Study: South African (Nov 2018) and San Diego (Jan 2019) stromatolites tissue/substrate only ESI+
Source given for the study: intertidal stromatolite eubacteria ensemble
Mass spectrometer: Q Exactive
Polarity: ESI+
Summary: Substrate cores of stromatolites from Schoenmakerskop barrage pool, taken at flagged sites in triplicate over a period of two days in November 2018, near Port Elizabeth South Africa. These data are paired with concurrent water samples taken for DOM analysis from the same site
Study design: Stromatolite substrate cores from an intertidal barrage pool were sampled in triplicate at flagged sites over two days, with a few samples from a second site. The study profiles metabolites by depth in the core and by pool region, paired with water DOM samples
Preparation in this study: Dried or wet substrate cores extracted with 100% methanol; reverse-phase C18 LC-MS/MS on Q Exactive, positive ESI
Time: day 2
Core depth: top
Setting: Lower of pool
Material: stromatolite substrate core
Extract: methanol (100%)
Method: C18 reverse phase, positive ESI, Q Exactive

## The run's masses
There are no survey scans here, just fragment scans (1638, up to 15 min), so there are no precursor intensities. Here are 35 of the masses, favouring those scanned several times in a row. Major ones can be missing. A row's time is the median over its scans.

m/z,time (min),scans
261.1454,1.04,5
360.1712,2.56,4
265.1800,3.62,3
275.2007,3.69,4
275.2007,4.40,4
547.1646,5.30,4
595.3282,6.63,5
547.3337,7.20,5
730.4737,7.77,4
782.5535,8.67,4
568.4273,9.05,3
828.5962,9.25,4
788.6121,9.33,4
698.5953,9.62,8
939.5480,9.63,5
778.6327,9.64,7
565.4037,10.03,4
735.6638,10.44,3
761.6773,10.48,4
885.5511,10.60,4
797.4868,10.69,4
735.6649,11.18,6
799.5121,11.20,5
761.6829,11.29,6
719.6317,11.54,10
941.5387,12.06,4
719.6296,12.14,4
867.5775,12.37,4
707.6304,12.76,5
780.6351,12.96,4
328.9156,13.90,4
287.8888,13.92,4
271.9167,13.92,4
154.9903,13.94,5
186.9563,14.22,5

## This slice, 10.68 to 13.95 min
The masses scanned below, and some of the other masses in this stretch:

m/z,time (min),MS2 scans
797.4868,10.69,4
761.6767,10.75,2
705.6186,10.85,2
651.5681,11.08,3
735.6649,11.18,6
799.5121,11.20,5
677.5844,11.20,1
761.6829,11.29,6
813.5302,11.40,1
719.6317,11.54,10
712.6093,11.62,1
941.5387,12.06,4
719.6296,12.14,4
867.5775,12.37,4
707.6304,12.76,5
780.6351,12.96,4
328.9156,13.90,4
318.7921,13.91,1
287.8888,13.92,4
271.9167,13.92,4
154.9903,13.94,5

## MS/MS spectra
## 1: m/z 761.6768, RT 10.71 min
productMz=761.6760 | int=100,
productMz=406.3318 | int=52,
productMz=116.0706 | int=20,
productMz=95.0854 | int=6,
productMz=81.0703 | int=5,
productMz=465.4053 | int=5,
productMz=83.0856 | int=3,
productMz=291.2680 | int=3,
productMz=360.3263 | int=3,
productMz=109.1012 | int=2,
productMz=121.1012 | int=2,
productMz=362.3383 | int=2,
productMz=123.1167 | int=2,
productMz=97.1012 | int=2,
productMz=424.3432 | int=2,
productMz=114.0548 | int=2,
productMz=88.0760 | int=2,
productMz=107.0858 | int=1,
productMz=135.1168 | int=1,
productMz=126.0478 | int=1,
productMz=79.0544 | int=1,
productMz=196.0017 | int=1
Low-mass fragments fit 116.0706 C5H10NO2+, 95.0854 C7H11+, 83.0856 C6H11+, 81.0703 C6H9+.

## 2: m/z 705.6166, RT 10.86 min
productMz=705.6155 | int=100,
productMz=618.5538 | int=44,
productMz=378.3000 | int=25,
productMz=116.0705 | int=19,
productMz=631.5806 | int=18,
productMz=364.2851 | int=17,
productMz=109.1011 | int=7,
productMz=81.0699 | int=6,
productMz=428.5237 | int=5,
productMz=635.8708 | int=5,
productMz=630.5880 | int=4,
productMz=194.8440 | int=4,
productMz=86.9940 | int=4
Low-mass fragments fit 116.0705 C5H10NO2+, 109.1011 C8H13+, 81.0699 C6H9+.

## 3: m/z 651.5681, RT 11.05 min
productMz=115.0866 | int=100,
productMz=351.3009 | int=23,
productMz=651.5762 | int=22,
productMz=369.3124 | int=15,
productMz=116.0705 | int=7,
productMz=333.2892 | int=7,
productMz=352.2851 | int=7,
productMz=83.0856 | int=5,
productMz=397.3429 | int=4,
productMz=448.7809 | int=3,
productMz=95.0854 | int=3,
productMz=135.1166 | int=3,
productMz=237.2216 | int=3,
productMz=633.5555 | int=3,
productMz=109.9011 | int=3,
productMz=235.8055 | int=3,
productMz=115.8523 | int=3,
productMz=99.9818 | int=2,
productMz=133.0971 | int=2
C39H75N2O5+; most likely C39H74N2O5 as [M+H]+. No structure assigned. Class: Carboxylic acids and derivatives.
Peaks:
  83.0856 C6H11+
  115.0866 C5H11N2O+
  116.0705 C5H10NO2+
  333.2892 C21H37N2O+
  351.3009 C21H39N2O2+
  352.2851 C21H38NO3+
  369.3124 C21H41N2O3+
Possible structures for C39H74N2O5 [M+H]+ (probability):
  CCCCCCCCC=CCCCCCCCC(=O)OC(CCCCCCCCCCCCC)CC(=O)NC(CCCN)C(=O)O (in silico): 0.09
  CCCCCCCCC=CCCCCCCCC(=O)OC(CCCCCCCC)CCCCCCC(=O)NC(CCCN)C(=O)O: 0.07
  something else: 0.84

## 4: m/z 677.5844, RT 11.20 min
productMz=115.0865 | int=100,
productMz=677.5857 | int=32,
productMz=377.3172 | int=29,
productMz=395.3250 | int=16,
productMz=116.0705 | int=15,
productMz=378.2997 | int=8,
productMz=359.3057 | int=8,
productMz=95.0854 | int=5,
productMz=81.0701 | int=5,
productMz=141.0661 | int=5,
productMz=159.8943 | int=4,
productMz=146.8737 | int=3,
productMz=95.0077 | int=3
C41H77N2O5+; most likely C41H76N2O5 as [M+H]+. No structure assigned.
Peaks:
  81.0701 C6H9+
  95.0854 C7H11+
  115.0865 C5H11N2O+
  116.0705 C5H10NO2+
  141.0661 C6H9N2O2+
  359.3057 C23H39N2O+
  377.3172 C23H41N2O2+
  378.2997 C23H40NO3+
  677.5857 C41H77N2O5+ (precursor)
Possible structures for C41H76N2O5 [M+H]+ (probability):
  CCCCCCCCC=CCCCCCCCC(=O)OC(C=CCCCCCCCC)CCCCCCC(=O)NC(CCCN)C(=O)O: 0.06
  CCCCCCCCC=CCCCCCCCC(=O)OC(CCCCCC=CCCCCCCCC)CC(=O)NC(CCCN)C(=O)O (in silico): 0.05
  something else: 0.89

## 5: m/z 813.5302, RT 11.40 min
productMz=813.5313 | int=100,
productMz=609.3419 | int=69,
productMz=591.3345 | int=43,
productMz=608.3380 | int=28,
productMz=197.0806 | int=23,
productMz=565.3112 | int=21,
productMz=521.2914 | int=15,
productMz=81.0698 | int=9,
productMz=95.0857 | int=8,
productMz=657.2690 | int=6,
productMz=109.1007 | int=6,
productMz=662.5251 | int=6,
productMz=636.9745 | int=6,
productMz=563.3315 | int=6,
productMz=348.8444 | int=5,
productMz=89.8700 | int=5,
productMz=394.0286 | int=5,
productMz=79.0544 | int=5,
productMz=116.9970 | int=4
Low-mass fragments fit 109.1007 C8H13+, 95.0857 C7H11+, 81.0698 C6H9+, 79.0544 C6H7+.

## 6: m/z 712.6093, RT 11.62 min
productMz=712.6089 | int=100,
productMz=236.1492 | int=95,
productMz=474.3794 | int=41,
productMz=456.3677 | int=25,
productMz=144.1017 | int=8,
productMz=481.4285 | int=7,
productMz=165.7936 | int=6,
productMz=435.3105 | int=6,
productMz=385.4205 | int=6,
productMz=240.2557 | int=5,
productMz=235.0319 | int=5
Fragments are those of a DGTS or DGTA betaine lipid. Mass fits DGTS 32:0, C42H81NO7, as [M+H]+.
Peaks:
  144.1017 C7H14NO2+
  236.1492 C10H22NO5+
  456.3677 C26H50NO5+
  474.3794 C26H52NO6+
  712.6089 C42H82NO7+ (precursor)

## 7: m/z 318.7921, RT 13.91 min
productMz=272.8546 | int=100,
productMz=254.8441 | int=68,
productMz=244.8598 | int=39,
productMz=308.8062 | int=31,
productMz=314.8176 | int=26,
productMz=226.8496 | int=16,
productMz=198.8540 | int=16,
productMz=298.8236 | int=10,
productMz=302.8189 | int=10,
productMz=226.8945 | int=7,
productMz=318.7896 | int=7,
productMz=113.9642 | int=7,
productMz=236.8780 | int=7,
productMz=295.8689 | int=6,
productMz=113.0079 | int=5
Likely inorganic or metal-containing ion.

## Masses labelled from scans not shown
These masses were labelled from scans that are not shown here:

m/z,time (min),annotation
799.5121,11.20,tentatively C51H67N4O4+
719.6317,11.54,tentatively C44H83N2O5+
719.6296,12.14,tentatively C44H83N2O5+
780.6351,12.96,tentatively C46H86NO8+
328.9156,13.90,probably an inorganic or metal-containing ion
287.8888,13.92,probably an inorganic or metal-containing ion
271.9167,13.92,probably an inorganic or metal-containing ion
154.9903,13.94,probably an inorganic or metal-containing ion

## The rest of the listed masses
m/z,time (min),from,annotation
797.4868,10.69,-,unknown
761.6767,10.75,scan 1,unknown
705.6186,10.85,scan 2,unknown
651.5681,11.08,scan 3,probably C39H74N2O5 [M+H]+
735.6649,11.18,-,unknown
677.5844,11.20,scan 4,probably C41H76N2O5 [M+H]+
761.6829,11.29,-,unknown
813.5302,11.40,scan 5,unknown
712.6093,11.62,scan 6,"DGTS 32:0, C42H81NO7 [M+H]+"
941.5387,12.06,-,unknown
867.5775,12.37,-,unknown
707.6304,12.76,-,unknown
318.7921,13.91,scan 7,probably an inorganic or metal-containing ion